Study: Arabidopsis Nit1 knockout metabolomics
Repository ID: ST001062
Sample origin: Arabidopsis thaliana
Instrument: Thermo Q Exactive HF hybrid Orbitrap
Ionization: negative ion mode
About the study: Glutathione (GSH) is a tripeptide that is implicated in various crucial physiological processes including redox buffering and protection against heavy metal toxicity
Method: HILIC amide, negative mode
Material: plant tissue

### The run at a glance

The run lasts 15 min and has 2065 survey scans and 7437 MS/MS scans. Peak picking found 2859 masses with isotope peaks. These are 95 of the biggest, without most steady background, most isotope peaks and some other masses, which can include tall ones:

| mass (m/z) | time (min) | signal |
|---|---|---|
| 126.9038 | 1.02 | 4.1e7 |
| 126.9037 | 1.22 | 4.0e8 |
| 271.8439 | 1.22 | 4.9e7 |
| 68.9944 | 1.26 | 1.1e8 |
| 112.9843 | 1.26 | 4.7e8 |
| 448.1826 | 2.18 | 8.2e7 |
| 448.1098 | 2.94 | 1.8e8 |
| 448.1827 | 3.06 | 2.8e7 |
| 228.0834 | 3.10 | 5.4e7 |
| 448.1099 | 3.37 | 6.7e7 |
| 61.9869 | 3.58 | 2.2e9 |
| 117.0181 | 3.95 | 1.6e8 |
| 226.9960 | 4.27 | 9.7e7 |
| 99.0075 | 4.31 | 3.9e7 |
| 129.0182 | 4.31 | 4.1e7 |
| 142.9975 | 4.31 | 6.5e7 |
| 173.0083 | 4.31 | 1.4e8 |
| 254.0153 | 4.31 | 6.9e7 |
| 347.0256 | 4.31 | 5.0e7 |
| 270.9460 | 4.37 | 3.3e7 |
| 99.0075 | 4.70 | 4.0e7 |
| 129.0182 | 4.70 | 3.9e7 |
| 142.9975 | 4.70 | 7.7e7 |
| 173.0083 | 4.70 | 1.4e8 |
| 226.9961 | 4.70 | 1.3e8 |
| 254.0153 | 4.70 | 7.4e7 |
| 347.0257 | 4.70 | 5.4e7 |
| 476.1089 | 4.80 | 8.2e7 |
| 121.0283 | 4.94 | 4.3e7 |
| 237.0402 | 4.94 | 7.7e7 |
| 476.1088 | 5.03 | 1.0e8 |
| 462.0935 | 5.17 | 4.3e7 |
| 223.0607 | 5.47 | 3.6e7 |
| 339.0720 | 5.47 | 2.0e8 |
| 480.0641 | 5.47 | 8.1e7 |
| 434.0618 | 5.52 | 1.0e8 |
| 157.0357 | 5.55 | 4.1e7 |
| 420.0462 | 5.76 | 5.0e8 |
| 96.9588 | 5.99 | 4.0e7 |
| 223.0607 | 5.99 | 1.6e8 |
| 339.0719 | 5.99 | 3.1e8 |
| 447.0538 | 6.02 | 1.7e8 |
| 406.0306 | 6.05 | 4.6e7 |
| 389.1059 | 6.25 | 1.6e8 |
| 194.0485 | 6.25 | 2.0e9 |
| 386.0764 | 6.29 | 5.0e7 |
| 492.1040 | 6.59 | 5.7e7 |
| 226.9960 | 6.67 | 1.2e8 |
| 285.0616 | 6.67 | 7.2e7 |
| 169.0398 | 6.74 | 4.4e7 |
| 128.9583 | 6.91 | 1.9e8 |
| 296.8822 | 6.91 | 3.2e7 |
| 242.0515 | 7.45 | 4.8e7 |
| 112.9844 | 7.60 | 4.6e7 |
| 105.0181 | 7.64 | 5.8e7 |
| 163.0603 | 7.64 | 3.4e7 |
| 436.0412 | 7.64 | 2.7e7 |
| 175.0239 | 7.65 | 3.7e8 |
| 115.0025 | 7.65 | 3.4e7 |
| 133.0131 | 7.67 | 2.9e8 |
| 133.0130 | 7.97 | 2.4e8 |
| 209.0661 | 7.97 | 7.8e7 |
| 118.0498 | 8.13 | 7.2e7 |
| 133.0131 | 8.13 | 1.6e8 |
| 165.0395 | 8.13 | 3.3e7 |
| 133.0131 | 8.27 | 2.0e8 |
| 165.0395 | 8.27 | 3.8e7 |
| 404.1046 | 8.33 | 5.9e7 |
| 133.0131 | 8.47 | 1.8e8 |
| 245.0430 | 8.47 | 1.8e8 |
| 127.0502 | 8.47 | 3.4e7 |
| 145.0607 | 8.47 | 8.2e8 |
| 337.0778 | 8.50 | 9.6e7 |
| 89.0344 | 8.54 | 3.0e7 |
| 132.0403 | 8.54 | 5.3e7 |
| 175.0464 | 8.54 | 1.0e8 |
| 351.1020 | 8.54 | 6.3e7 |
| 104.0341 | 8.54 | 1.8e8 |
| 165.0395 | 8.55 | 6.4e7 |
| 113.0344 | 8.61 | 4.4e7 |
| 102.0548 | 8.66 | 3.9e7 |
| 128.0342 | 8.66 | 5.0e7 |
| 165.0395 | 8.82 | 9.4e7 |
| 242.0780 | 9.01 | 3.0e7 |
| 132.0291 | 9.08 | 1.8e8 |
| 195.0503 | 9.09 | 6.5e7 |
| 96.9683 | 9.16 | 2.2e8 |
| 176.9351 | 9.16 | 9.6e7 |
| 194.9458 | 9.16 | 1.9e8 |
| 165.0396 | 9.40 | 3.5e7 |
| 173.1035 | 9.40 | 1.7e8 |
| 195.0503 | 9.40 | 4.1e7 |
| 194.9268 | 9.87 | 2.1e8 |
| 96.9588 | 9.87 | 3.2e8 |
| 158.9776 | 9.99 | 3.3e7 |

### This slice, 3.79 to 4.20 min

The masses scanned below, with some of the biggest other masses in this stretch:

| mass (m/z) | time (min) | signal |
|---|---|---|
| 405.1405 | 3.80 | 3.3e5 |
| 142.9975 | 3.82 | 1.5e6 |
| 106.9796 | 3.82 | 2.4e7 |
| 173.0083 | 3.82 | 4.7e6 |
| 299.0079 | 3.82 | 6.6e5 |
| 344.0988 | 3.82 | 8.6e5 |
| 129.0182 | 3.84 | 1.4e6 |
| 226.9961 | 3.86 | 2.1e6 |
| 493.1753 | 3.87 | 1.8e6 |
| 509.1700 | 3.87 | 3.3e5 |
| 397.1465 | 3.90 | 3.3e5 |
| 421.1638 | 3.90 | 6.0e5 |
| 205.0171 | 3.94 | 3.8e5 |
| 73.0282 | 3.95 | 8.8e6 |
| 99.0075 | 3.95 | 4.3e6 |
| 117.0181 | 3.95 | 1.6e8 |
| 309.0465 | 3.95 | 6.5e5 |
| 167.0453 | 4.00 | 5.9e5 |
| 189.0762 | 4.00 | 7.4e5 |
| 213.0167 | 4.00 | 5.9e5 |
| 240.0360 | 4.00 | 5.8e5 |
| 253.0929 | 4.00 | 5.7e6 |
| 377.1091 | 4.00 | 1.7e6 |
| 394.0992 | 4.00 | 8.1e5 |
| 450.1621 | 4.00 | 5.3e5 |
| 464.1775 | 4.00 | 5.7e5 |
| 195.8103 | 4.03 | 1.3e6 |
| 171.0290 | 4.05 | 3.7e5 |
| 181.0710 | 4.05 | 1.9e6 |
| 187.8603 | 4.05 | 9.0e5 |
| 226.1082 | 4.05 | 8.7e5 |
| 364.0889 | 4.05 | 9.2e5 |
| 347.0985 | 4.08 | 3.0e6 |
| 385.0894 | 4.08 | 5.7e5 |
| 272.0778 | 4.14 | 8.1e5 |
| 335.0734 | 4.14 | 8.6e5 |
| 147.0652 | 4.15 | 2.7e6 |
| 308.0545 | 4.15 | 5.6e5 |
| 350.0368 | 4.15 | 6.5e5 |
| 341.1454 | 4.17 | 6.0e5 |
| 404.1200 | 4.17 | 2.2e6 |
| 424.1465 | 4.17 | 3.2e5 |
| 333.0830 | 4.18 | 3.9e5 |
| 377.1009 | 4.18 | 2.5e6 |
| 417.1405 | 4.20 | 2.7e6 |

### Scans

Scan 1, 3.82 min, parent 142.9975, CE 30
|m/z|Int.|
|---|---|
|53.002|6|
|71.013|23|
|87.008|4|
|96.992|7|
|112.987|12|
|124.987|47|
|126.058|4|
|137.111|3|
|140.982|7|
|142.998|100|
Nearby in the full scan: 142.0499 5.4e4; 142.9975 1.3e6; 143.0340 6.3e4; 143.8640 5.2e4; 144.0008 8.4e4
Ion formula C5H3O5-; adduct and structure open.
Fragment ions: 142.998: C5H3O5- (precursor) | 112.987: C4HO4- (loss of CH2O) | 96.992: C4HO3- (loss of CH2O2) | 87.008: C3H3O3- (loss of C2O2) | 71.013: C3H3O2- (loss of C2O3) | 53.002: C3HO- (loss of C2H2O4)

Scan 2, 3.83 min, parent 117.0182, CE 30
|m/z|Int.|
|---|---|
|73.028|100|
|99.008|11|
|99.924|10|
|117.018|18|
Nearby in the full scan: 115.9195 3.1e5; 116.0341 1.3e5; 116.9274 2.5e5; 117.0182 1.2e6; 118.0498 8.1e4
Ion formula C4H5O4-; adduct and structure open.
Fragment ions: 117.018: C4H5O4- (precursor) | 99.008: C4H3O3- (loss of H2O) | 73.028: C3H5O2- (loss of CO2)

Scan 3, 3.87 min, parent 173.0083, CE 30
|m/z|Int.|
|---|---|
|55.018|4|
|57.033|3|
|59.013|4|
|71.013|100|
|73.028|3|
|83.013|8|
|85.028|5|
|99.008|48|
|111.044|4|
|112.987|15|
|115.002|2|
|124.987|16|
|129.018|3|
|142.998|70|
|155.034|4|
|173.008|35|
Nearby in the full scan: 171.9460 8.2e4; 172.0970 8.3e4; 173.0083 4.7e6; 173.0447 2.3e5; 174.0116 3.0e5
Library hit: Dehydroascorbic acid; C6H6O6; [M-H]-; O=C1OC(C(O)CO)C(=O)C1=O.
Fragment ions: 173.008: C6H5O6- (precursor) | 142.998: C5H3O5- (loss of CH2O) | 129.018: C5H5O4- (loss of CO2) | 115.002: C4H3O4- (loss of C2H2O2) | 112.987: C4HO4- (piece *C1OC(=O)C(=O)C1=O) | 99.008: C4H3O3- (loss of C2H2O3) | 85.028: C4H5O2- (loss of C2O4) | 83.013: C4H3O2- (loss of C2H2O4) | 73.028: C3H5O2- (loss of C3O4) | 71.013: C3H3O2- | 59.013: C2H3O2- acetate or sugar cross-ring ion | 57.033: C3H5O- | 55.018: C3H3O-

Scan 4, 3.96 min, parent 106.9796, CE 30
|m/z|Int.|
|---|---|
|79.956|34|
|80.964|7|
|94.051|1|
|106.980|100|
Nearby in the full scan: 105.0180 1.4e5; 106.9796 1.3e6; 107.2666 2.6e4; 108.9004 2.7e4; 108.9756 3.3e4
Likely inorganic or metal-containing ion.

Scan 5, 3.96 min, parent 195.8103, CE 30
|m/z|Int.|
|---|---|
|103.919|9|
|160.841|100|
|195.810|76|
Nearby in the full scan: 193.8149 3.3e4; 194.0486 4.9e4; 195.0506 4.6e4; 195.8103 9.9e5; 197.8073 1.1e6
Likely inorganic or metal-containing ion.

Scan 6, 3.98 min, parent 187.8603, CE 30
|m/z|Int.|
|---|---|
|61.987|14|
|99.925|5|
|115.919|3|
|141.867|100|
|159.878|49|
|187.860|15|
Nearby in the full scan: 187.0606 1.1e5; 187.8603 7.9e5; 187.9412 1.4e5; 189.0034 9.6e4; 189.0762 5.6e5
Likely inorganic or metal-containing ion.

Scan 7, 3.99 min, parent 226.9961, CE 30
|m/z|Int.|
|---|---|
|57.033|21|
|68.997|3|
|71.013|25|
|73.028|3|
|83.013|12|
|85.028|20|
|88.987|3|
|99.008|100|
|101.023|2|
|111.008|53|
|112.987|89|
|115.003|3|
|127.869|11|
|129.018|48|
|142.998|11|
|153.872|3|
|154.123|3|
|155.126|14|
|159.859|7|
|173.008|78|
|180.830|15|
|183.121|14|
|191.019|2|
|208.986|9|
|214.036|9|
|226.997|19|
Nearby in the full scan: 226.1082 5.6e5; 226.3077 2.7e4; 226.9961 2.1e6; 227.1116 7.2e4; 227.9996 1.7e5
C6H8ClO7-; most likely C6H9ClO7 as [M-H]-. No structure assigned.
Candidates, with the chance of each: O=C1OC(C(O)CO)C2(O)OC12O as [M+Cl]-, p=0.08 | 5-[(1S)-1,2-dihydroxyethyl]-4-hydroperoxyoxolane-2,3-dione, O=C1OC(C(O)CO)C(OO)C1=O as [M+Cl]-, p=0.07 | 5-[(1S)-1,2-dihydroxyethyl]-3,3-dihydroxyoxolane-2,4-dione, O=C1OC(C(O)CO)C(=O)C1(O)O as [M+Cl]-, p=0.06 | O=C(O)C(O)C(O)C(Cl)C(O)C(=O)O as [M-H]- (in silico), p=0.04 | something else, p=0.75
Fragment ions: 226.997: C6H8ClO7- (precursor) | 208.986: C6H6ClO6- (loss of H2O) | 173.008: C6H5O6- | 142.998: C5H3O5- | 129.018: C5H5O4- (loss of CH3ClO3) | 112.987: C4HO4- | 111.008: C5H3O3- | 99.008: C4H3O3- | 85.028: C4H5O2- | 83.013: C4H3O2- | 71.013: C3H3O2- | 57.033: C3H5O-

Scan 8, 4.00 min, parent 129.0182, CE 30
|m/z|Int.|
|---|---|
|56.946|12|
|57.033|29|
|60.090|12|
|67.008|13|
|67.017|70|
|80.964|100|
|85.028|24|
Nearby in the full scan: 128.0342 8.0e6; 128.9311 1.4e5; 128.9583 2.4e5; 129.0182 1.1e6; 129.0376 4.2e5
Ion formula C5H5O4-; adduct and structure open.

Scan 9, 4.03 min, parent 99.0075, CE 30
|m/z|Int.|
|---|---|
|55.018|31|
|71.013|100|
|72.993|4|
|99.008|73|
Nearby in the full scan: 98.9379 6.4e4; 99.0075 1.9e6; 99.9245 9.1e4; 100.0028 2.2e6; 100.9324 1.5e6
Ion formula C4H3O3-; adduct and structure open.
Fragment ions: 99.008: C4H3O3- (precursor) | 72.993: C2HO3- (loss of C2H2) | 71.013: C3H3O2- (loss of CO) | 55.018: C3H3O- (loss of CO2)

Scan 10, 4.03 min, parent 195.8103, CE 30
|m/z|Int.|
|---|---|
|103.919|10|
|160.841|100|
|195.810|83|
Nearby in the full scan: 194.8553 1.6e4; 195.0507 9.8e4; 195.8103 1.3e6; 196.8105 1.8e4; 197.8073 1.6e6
Likely inorganic or metal-containing ion.

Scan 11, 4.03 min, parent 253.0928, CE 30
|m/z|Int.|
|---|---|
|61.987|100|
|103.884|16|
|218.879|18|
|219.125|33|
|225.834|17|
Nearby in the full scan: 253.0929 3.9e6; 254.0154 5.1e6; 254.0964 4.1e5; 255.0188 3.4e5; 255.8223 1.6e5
Ion formula probably C9H17O8-. This scan alone may not settle the call. Much of the strong signal is not assigned to this ion.

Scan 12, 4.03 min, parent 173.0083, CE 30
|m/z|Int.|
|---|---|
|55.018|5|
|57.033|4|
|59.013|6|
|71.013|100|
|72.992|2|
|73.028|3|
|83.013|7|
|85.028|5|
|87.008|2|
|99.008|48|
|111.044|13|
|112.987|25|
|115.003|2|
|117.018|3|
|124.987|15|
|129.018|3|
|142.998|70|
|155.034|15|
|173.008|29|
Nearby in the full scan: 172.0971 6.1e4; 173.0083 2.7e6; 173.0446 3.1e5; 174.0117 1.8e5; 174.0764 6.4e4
Putatively Dehydroascorbic acid (C6H6O6, [M-H]-): C1(=O)C(=O)OC(C(O)CO)C1=O. Compound class: Organoheterocyclic compounds / Lactones.
Fragment ions: 173.008: C6H5O6- (precursor) | 142.998: C5H3O5- (loss of CH2O) | 129.018: C5H5O4- (loss of CO2) | 115.003: C4H3O4- (loss of C2H2O2) | 112.987: C4HO4- (piece *C1OC(=O)C(=O)C1=O) | 99.008: C4H3O3- (loss of C2H2O3) | 87.008: C3H3O3- (loss of C3H2O3) | 85.028: C4H5O2- (loss of C2O4) | 83.013: C4H3O2- (loss of C2H2O4) | 73.028: C3H5O2- (loss of C3O4) | 72.992: C2HO3- | 71.013: C3H3O2- | 59.013: C2H3O2- acetate or sugar cross-ring ion | 57.033: C3H5O- | 55.018: C3H3O-

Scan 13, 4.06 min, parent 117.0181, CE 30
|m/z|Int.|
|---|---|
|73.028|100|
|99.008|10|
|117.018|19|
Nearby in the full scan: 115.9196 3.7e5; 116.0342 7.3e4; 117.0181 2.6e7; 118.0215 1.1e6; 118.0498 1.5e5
Ion formula C4H5O4-; adduct and structure open.
Fragment ions: 117.018: C4H5O4- (precursor) | 99.008: C4H3O3- (loss of H2O) | 73.028: C3H5O2- (loss of CO2)

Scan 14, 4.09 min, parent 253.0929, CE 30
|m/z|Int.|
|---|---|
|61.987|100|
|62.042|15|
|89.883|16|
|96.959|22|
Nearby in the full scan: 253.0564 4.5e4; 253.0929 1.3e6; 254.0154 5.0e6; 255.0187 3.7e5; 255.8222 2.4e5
Ion formula probably C9H17O8-. This scan alone may not settle the call. Much of the strong signal is not assigned to this ion.

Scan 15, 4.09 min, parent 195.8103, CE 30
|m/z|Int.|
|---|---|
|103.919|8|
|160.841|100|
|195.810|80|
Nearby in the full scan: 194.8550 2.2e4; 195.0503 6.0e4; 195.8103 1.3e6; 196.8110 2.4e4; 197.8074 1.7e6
Likely inorganic or metal-containing ion.

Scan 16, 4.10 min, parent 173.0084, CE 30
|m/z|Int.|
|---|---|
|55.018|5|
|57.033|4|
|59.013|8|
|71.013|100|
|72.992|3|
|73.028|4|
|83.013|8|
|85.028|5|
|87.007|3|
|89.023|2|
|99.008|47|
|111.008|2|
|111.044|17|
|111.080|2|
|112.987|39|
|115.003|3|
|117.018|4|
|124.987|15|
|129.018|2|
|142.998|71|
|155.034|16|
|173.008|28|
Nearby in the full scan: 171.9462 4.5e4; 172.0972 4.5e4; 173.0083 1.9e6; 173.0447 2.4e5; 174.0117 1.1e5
Dehydroascorbic acid, C6H6O6, [M-H]-, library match (level 2). SMILES O=C1OC(C(O)CO)C(=O)C1=O. Class: Lactones.
Fragment ions: 173.008: C6H5O6- (precursor) | 142.998: C5H3O5- (loss of CH2O) | 129.018: C5H5O4- (loss of CO2) | 115.003: C4H3O4- (loss of C2H2O2) | 112.987: C4HO4- (piece *C1OC(=O)C(=O)C1=O) | 111.008: C5H3O3- (loss of CH2O3) | 99.008: C4H3O3- (loss of C2H2O3) | 87.007: C3H3O3- (loss of C3H2O3) | 85.028: C4H5O2- (loss of C2O4) | 83.013: C4H3O2- (loss of C2H2O4) | 73.028: C3H5O2- (loss of C3O4) | 72.992: C2HO3- | 71.013: C3H3O2- | 59.013: C2H3O2- acetate or sugar cross-ring ion | 57.033: C3H5O- | 55.018: C3H3O-

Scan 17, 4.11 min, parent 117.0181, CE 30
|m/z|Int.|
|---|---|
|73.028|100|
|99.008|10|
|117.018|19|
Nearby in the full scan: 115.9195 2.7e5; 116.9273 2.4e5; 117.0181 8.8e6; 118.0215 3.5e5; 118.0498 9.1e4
Ion formula C4H5O4-; adduct and structure open.
Fragment ions: 117.018: C4H5O4- (precursor) | 99.008: C4H3O3- (loss of H2O) | 73.028: C3H5O2- (loss of CO2)

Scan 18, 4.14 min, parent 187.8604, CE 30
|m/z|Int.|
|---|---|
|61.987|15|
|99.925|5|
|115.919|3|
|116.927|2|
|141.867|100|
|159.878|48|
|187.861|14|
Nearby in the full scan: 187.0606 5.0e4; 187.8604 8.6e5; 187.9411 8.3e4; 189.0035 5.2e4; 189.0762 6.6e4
Likely inorganic or metal-containing ion.

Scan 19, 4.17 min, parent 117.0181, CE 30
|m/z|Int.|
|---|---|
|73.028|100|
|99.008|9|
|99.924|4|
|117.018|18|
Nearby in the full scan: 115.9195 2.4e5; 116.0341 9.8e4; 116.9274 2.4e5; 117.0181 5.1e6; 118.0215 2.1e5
Ion formula C4H5O4-; adduct and structure open.
Fragment ions: 117.018: C4H5O4- (precursor) | 99.008: C4H3O3- (loss of H2O) | 73.028: C3H5O2- (loss of CO2)

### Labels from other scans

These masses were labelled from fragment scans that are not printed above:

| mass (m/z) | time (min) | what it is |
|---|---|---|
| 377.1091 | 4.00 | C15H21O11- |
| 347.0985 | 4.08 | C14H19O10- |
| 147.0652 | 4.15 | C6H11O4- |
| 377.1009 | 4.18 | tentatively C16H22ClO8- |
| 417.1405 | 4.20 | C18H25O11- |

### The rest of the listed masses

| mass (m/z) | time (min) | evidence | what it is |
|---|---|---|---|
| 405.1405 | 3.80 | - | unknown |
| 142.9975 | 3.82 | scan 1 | C5H3O5- |
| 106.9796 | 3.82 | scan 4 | probably an inorganic or metal-containing ion |
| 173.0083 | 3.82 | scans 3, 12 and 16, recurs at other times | putatively Dehydroascorbic acid, C6H6O6 [M-H]- (perhaps background, or a peak's tail) |
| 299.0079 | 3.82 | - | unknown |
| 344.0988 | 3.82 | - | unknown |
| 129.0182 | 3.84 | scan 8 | probably C5H5O4- |
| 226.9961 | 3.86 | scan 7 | probably C6H9ClO7 [M-H]- |
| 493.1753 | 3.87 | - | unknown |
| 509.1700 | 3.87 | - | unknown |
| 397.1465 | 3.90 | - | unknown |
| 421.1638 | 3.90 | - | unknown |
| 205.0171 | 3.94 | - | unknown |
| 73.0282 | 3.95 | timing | probably an in-source fragment of the molecule that gives 117.0181 (C4H5O4-) |
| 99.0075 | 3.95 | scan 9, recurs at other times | C4H3O3- (perhaps background, or a peak's tail) |
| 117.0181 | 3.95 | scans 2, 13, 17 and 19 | C4H5O4- |
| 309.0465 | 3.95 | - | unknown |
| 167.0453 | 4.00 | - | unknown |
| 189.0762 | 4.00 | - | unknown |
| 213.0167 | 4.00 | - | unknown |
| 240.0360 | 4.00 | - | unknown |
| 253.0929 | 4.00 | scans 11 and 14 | tentatively C9H17O8- (the spectrum may be mixed) |
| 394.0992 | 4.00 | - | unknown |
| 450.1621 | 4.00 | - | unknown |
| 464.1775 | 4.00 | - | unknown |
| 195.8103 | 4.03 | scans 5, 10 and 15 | probably an inorganic or metal-containing ion |
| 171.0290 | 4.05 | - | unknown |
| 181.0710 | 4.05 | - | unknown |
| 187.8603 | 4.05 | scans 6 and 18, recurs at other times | probably an inorganic or metal-containing ion (perhaps background, or a peak's tail) |
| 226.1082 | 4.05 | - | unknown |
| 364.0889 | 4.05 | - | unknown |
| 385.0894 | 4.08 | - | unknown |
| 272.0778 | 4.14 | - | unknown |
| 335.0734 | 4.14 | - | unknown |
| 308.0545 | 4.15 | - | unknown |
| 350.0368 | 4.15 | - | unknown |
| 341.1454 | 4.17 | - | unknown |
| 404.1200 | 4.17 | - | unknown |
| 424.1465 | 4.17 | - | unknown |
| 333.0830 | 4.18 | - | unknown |